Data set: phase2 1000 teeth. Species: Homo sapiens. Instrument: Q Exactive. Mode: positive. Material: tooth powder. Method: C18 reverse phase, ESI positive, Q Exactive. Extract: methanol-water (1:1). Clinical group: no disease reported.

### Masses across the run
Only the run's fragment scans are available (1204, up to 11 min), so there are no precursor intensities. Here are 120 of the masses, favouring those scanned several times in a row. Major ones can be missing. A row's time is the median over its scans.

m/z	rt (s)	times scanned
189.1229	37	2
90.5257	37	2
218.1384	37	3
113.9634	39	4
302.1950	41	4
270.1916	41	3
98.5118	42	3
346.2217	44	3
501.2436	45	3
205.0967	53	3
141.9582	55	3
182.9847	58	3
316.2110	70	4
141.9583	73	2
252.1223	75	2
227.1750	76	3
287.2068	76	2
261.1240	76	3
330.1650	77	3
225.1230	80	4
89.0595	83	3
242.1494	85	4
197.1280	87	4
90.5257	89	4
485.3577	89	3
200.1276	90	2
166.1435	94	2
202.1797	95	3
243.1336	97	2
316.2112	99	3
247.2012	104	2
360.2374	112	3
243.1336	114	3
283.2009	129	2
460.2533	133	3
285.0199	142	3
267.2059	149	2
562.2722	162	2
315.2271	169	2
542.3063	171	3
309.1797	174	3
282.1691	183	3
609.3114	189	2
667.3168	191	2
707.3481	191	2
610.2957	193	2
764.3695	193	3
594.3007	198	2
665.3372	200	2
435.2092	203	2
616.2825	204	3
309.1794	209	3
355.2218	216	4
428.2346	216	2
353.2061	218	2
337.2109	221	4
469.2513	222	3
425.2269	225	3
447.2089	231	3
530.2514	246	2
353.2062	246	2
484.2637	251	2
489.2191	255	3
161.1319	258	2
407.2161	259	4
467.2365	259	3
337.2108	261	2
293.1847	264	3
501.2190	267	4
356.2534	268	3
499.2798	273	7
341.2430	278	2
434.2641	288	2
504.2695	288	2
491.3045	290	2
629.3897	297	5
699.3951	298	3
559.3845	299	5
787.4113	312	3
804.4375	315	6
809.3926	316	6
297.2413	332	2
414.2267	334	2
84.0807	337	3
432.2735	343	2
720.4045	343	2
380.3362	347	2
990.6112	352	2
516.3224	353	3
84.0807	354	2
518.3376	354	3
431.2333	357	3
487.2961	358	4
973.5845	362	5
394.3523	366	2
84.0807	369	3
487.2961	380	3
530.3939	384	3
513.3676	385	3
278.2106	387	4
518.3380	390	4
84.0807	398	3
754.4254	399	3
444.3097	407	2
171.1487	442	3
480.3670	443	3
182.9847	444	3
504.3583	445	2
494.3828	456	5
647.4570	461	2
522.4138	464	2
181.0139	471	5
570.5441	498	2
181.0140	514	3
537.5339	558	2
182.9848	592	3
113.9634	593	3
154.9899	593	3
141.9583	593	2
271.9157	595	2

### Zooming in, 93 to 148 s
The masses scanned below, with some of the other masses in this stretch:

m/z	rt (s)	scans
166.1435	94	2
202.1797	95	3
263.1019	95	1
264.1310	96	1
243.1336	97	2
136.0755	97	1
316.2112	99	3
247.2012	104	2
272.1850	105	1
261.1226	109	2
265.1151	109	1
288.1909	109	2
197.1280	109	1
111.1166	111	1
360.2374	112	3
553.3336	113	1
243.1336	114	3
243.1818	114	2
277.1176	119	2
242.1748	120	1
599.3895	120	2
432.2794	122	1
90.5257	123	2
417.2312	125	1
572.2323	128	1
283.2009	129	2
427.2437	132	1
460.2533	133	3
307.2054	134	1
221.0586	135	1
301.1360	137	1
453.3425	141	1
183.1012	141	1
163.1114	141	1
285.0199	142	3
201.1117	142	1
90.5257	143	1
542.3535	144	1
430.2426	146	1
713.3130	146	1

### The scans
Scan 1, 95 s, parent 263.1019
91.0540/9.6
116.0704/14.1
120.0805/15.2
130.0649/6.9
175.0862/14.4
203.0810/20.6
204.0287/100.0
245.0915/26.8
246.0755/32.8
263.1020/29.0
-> Likely formula C13H14N2O4 ([M+H]+, ion C13H15N2O4+). Estimated probability 0.97.
Structure candidates for C13H14N2O4 [M+H]+, most likely first: 0.24 NCCCCN1C(=O)c2ccc(C(=O)O)cc2C1=O (in silico); 0.76 none of these
Peak formulas, by exact mass: 91.0540: C7H7+; 116.0704: C5H10NO2+; 120.0805: C8H10N+; 130.0649: C9H8N+; 175.0862: C10H11N2O+ (C3H4O3 lost); 203.0810: C11H11N2O2+ (C2H4O2 lost); 204.0287: C10H6NO4+ (C3H9N lost); 245.0915: C13H13N2O3+ (H2O lost); 246.0755: C13H12NO4+ (NH3 lost); 263.1020: C13H15N2O4+ precursor

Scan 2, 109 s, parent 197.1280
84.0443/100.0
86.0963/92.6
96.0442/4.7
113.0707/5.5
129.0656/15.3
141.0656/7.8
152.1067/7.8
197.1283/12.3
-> Composition C10H17N2O2+; not identified further. Estimated probability 0.93.
Peak formulas, by exact mass: 84.0443: C4H6NO+; 86.0963: C5H12N+; 96.0442: C5H6NO+; 113.0707: C5H9N2O+ (C5H8O lost); 129.0656: C5H9N2O2+ (C5H8 lost); 141.0656: C6H9N2O2+ (C4H8 lost); 152.1067: C9H14NO+ (CH3NO lost); 197.1283: C10H17N2O2+ precursor

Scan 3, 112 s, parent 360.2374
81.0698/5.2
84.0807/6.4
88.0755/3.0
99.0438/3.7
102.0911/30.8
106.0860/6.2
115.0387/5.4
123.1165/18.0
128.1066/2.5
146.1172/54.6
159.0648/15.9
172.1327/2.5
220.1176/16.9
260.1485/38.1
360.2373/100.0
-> Likely formula C18H33NO6 ([M+H]+, ion C18H34NO6+). Estimated probability 0.99. Likely class: Fatty Acyls.
Structure candidates for C18H33NO6 [M+H]+, most likely first: 0.13 COC(=O)CCC(=O)OCCOCCN1C(C)(C)CC(O)CC1(C)C (in silico); 0.07 COC(=O)CCC(=O)OC1CC(C)(C)N(OCC(C)(C)O)C(C)(C)C1; 0.80 none of these
Peak formulas, by exact mass: 81.0698: C6H9+; 84.0807: C5H10N+; 88.0755: C4H10NO+; 99.0438: C5H7O2+; 102.0911: C5H12NO+; 106.0860: C4H12NO2+; 115.0387: C5H7O3+; 123.1165: C9H15+; 128.1066: C7H14NO+; 146.1172: C7H16NO2+; 159.0648: C7H11O4+; 172.1327: C9H18NO2+; 220.1176: C9H18NO5+; 260.1485: C12H22NO5+; 360.2373: C18H34NO6+ precursor

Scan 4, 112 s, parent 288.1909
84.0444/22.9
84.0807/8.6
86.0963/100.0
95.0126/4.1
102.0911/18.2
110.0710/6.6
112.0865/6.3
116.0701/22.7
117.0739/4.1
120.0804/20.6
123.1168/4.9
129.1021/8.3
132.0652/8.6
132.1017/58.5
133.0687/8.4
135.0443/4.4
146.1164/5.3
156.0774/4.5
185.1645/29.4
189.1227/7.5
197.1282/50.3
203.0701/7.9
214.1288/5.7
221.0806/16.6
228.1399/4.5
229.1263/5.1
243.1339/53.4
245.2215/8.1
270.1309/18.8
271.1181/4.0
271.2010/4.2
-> Likely formula C13H25N3O4 ([M+H]+, ion C13H26N3O4+). Estimated probability 0.93.
Peak formulas, by exact mass: 84.0444: C4H6NO+; 84.0807: C5H10N+; 86.0963: C5H12N+; 95.0126: C5H3O2+; 102.0911: C5H12NO+; 110.0710: C5H8N3+; 112.0865: C5H10N3+; 116.0701: C5H10NO2+; 120.0804: C8H10N+; 123.1168: C9H15+; 129.1021: C6H13N2O+; 132.0652: C5H10NO3+; 132.1017: C6H14NO2+; 135.0443: C8H7O2+; 146.1164: C7H16NO2+; 185.1645: C10H21N2O+; 189.1227: C8H17N2O3+ (C5H9NO lost); 197.1282: C10H17N2O2+ (C3H9NO2 lost); 243.1339: C11H19N2O4+ (C2H7N lost)

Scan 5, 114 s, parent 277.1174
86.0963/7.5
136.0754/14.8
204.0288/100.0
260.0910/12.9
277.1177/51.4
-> Composition C14H17N2O4+; not identified further. Estimated probability 0.98.
Peak formulas, by exact mass: 86.0963: C5H12N+; 136.0754: C8H10NO+; 204.0288: C10H6NO4+ (C4H11N lost); 260.0910: C14H14NO4+ (NH3 lost); 277.1177: C14H17N2O4+ precursor

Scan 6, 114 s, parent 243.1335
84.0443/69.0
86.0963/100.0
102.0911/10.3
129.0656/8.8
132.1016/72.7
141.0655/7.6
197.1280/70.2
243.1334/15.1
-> Composition C11H19N2O4+; not identified further. Estimated probability 1.00.
Peak formulas, by exact mass: 84.0443: C4H6NO+; 86.0963: C5H12N+; 102.0911: C5H12NO+; 129.0656: C5H9N2O2+; 132.1016: C6H14NO2+; 141.0655: C6H9N2O2+; 197.1280: C10H17N2O2+ (CH2O2 lost); 243.1334: C11H19N2O4+ precursor

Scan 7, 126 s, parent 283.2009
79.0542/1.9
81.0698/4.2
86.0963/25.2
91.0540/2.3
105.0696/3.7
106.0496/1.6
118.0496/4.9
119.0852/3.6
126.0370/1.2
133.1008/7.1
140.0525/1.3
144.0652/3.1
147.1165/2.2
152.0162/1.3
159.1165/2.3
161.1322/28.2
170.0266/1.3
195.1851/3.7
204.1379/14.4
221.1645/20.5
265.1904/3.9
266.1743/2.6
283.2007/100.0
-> Likely formula C15H26N2O3 ([M+H]+, ion C15H27N2O3+). Estimated probability 0.80.
Peak formulas, by exact mass: 79.0542: C6H7+; 81.0698: C6H9+; 86.0963: C5H12N+; 91.0540: C7H7+; 105.0696: C8H9+; 106.0496: C3H8NO3+; 118.0496: C4H8NO3+; 119.0852: C9H11+; 133.1008: C10H13+; 144.0652: C6H10NO3+; 147.1165: C11H15+; 159.1165: C12H15+; 161.1322: C12H17+; 195.1851: C12H23N2+ (C3H4O3 lost); 204.1379: C13H18NO+; 221.1645: C13H21N2O+ (C2H6O2 lost); 265.1904: C15H25N2O2+ (H2O lost); 266.1743: C15H24NO3+ (NH3 lost); 283.2007: C15H27N2O3+ precursor

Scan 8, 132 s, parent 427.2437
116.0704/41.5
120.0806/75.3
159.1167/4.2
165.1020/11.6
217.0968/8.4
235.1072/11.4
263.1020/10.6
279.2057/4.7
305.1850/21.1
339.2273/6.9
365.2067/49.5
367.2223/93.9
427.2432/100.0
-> Losses from the precursor: C2H4O2 to 367.2223. Ranked ion formulas (unconfirmed): C21H35N2O7+, score 0.52. The first would be C21H34N2O7 as [M+H]+. Under C21H35N2O7+: peaks explained: 367.2223 C19H31N2O5+, 365.2067 C19H29N2O5+, 339.2273 C18H31N2O4+, 305.1850 C17H25N2O3+, 279.2057 C16H27N2O2+, 235.1072 C12H15N2O3+, 217.0968 C12H13N2O2+, 165.1020 C9H13N2O+, 159.1167 C12H15+, 120.0806 C8H10N+, 116.0704 C5H10NO2+. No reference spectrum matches.

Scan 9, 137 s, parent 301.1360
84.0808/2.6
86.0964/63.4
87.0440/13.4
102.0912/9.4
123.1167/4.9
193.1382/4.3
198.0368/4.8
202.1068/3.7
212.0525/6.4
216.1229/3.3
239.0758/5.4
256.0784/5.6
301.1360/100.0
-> [M+H]+ of C17H20N2OS; a weak lead is Promethazine sulfoxide, CC(CN1c2ccccc2S(=O)c2ccccc21)N(C)C or something close to it. Estimated probability 0.51. Likely class: Benzothiazines.
Structure candidates for C17H20N2OS [M+H]+, most likely first: 0.41 Promethazine sulfoxide, CC(CN1c2ccccc2S(=O)c2ccccc21)N(C)C; 0.10 promazine sulfoxide, CN(C)CCCN1c2ccccc2S(=O)c2ccccc21; 0.06 CN(C)CCC[N+]1([O-])c2ccccc2Sc2ccccc21; 0.43 none of these
Peak formulas, by exact mass: 84.0808: C5H10N+; 86.0964: C5H12N+; 102.0912: C5H12NO+; 123.1167: C9H15+; 198.0368: C12H8NS+; 212.0525: C13H10NS+ (C4H11NO lost); 256.0784: C15H14NOS+ (C2H7N lost); 301.1360: C17H21N2OS+ precursor

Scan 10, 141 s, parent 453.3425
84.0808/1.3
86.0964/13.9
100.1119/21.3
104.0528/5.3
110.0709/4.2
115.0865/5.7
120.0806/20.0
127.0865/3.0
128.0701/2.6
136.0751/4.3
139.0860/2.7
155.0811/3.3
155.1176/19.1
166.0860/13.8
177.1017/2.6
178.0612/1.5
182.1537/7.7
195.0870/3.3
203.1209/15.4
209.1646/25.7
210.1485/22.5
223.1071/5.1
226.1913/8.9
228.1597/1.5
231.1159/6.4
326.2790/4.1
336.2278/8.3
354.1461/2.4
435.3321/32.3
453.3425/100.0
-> Ion formula probably C24H45N4O4+. Estimated probability 0.67.
Peak formulas, by exact mass: 84.0808: C5H10N+; 86.0964: C5H12N+; 100.1119: C6H14N+; 110.0709: C5H8N3+; 115.0865: C5H11N2O+; 120.0806: C8H10N+; 127.0865: C6H11N2O+; 128.0701: C6H10NO2+; 136.0751: C8H10NO+; 139.0860: C7H11N2O+; 155.0811: C7H11N2O2+; 155.1176: C8H15N2O+; 166.0860: C9H12NO2+; 177.1017: C10H13N2O+; 178.0612: C8H8N3O2+; 182.1537: C11H20NO+; 195.0870: C8H11N4O2+; 209.1646: C12H21N2O+; 210.1485: C12H20NO2+; 223.1071: C11H15N2O3+; 226.1913: C12H24N3O+; 228.1597: C12H22NO3+; 231.1159: C18H15+; 326.2790: C18H36N3O2+; 336.2278: C18H30N3O3+; 435.3321: C24H43N4O3+ (H2O lost); 453.3425: C24H45N4O4+ precursor

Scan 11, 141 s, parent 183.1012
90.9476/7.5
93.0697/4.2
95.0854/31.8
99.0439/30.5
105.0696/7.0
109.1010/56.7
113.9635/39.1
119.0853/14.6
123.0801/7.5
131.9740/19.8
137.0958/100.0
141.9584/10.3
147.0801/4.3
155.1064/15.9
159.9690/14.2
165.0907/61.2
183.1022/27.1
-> Composition C10H15O3+; not identified further. Estimated probability 1.00.
Peak formulas, by exact mass: 93.0697: C7H9+ (C3H6O3 lost); 95.0854: C7H11+ (C3H4O3 lost); 99.0439: C5H7O2+ (C5H8O lost); 105.0696: C8H9+ (C2H6O3 lost); 109.1010: C8H13+ (C2H2O3 lost); 119.0853: C9H11+ (CH2O2 + H2O lost); 123.0801: C8H11O+ (C2H4O2 lost); 137.0958: C9H13O+ (CH2O2 lost); 147.0801: C10H11O+ (2 H2O lost); 155.1064: C9H15O2+ (CO lost); 165.0907: C10H13O2+ (H2O lost); 183.1022: C10H15O3+ precursor

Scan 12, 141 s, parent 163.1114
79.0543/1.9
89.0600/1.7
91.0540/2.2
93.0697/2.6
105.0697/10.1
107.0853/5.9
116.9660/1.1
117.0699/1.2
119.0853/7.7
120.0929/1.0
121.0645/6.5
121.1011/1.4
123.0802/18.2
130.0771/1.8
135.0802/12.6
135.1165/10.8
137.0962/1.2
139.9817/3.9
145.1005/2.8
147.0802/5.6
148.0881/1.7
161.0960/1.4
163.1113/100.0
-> Composition C11H15O+; not identified further. Estimated probability 1.00.
Peak formulas, by exact mass: 79.0543: C6H7+ (C5H8O lost); 91.0540: C7H7+ (C4H8O lost); 93.0697: C7H9+ (C4H6O lost); 105.0697: C8H9+ (C3H6O lost); 107.0853: C8H11+ (C3H4O lost); 117.0699: C9H9+ (C2H6O lost); 119.0853: C9H11+ (C2H4O lost); 121.0645: C8H9O+ (C3H6 lost); 121.1011: C9H13+ (C2H2O lost); 123.0802: C8H11O+ (C3H4 lost); 135.0802: C9H11O+ (C2H4 lost); 135.1165: C10H15+ (CO lost); 137.0962: C9H13O+ (C2H2 lost); 145.1005: C11H13+ (H2O lost); 147.0802: C10H11O+ (CH4 lost); 163.1113: C11H15O+ precursor

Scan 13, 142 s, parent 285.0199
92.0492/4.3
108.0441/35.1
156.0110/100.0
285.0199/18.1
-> Sulfachloropyridazine, C10H9ClN4O2S, [M+H]+, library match (level 2). SMILES Nc1ccc(S(=O)(=O)Nc2ccc(Cl)nn2)cc1 Regioisomers cannot be ruled out by MS2.
Peak formulas, by exact mass: 92.0492: C6H6N+; 108.0441: C6H6NO+; 156.0110: C6H6NO2S+; 285.0199: C10H10ClN4O2S+ precursor

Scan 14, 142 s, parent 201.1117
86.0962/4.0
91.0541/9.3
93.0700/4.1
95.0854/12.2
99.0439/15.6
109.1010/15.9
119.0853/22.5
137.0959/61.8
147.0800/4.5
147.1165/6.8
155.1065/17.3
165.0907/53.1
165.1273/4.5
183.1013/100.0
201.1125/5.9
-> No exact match. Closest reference: Hydroxysebacic acid, O=C(O)CCCCCCC(O)CC(=O)O ([M+H]+ 219.1227), shifted by -18.0106 (-H2O). That gives C10H17O4+. Probably water lost: an anhydro form, or an in-source dehydration ion of the same compound; the site is not known. Treat the relationship as a lead only.
Peak formulas, by exact mass: 91.0541: C7H7+; 93.0700: C7H9+; 95.0854: C7H11+; 99.0439: C5H7O2+; 109.1010: C8H13+ (C2H4O4 lost); 119.0853: C9H11+; 137.0959: C9H13O+ (CH2O2 + H2O lost); 147.0800: C10H11O+ (3 H2O lost); 155.1065: C9H15O2+ (CH2O2 lost); 165.0907: C10H13O2+ (2 H2O lost); 183.1013: C10H15O3+ (H2O lost); 201.1125: C10H17O4+ precursor

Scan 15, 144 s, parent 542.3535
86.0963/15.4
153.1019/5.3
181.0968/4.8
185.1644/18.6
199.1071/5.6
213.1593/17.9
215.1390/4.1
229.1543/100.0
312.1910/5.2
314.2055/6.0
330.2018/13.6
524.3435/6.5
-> Likely formula C26H47N5O7 ([M+H]+, ion C26H48N5O7+). Estimated probability 0.99. Likely class: Polypeptides.
Peak formulas, by exact mass: 86.0963: C5H12N+; 153.1019: C8H13N2O+; 181.0968: C9H13N2O2+; 185.1644: C10H21N2O+; 199.1071: C9H15N2O3+; 213.1593: C11H21N2O2+; 215.1390: C10H19N2O3+; 229.1543: C11H21N2O3+; 312.1910: C15H26N3O4+; 314.2055: C15H28N3O4+; 330.2018: C15H28N3O5+; 524.3435: C26H46N5O6+ (H2O lost)

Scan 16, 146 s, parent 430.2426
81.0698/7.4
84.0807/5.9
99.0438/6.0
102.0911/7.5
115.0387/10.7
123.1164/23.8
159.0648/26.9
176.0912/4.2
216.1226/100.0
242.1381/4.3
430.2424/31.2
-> Composition C21H36NO8+; not identified further. Estimated probability 0.99.
Peak formulas, by exact mass: 81.0698: C6H9+; 84.0807: C5H10N+; 99.0438: C5H7O2+; 102.0911: C5H12NO+; 115.0387: C5H7O3+; 123.1164: C9H15+; 159.0648: C7H11O4+; 176.0912: C7H14NO4+; 216.1226: C10H18NO4+; 242.1381: C12H20NO4+; 430.2424: C21H36NO8+ precursor

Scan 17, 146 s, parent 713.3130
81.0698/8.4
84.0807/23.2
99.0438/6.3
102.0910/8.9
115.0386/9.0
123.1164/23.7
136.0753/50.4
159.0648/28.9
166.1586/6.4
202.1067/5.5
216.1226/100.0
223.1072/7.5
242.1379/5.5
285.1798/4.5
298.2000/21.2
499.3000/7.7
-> Likely formula C34H44N6O11 ([M+H]+, ion C34H45N6O11+). Estimated probability 0.90.
Structure candidates for C34H44N6O11 [M+H]+, most likely first: 0.14 CC(C)CC(NC(=O)C1CCC(=O)N1)C(=O)NC(CO)C(=O)NC(Cc1ccc(O)cc1)C(=O)NCC(=O)NC(Cc1ccc(O)cc1)C(=O)O (in silico); 0.04 CCC(C)C(NC(=O)C1CCC(=O)N1)C(=O)NC(CO)C(=O)NC(Cc1ccc(O)cc1)C(=O)NCC(=O)NC(Cc1ccc(O)cc1)C(=O)O (in silico); 0.82 none of these
Peak formulas, by exact mass: 81.0698: C6H9+; 84.0807: C5H10N+; 99.0438: C5H7O2+; 102.0910: C5H12NO+; 115.0386: C5H7O3+; 123.1164: C9H15+; 136.0753: C8H10NO+; 159.0648: C7H11O4+; 166.1586: C11H20N+; 202.1067: C9H16NO4+; 216.1226: C10H18NO4+; 223.1072: C11H15N2O3+; 242.1379: C12H20NO4+; 285.1798: C14H25N2O4+; 298.2000: C16H28NO4+

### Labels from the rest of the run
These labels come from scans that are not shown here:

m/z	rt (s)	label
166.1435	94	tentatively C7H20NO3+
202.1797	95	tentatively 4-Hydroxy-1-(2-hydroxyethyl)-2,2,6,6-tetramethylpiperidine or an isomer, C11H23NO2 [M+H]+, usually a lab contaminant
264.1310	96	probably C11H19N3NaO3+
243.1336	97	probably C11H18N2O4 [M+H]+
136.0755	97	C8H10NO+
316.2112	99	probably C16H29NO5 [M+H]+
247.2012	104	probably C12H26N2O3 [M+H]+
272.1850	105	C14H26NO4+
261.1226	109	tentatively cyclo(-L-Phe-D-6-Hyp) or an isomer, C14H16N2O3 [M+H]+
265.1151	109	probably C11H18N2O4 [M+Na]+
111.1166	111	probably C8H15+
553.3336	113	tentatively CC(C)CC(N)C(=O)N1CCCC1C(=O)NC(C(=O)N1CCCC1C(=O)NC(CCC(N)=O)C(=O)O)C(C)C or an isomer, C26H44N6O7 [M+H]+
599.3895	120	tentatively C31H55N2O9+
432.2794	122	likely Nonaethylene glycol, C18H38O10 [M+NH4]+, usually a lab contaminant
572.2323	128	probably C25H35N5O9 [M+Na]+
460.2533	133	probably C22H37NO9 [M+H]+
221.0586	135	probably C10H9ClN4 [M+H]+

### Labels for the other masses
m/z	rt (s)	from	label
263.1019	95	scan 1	probably C13H14N2O4 [M+H]+
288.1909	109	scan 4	probably C13H25N3O4 [M+H]+
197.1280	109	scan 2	C10H17N2O2+
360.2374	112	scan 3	probably C18H33NO6 [M+H]+
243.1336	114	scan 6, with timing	probably [M+H]+ of the molecule that gives 265.1151 (C11H18N2O4)
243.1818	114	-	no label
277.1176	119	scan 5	C14H17N2O4+
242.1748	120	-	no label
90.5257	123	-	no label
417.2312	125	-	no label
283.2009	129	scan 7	probably C15H26N2O3 [M+H]+
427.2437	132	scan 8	no label
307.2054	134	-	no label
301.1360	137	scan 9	tentatively Promethazine sulfoxide or an isomer, C17H20N2OS [M+H]+
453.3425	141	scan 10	tentatively C24H45N4O4+
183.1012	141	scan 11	C10H15O3+
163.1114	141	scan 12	C11H15O+
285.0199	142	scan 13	putatively Sulfachloropyridazine, C10H9ClN4O2S [M+H]+, often an added standard
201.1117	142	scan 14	C10H17O4+
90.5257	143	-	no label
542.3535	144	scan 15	probably C26H47N5O7 [M+H]+
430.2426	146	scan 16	C21H36NO8+
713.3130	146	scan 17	probably C34H44N6O11 [M+H]+

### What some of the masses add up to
- At 109 s, 2 masses probably come from one molecule, C11H18N2O4: 265.1151 [M+Na]+ and 243.1336 [M+H]+.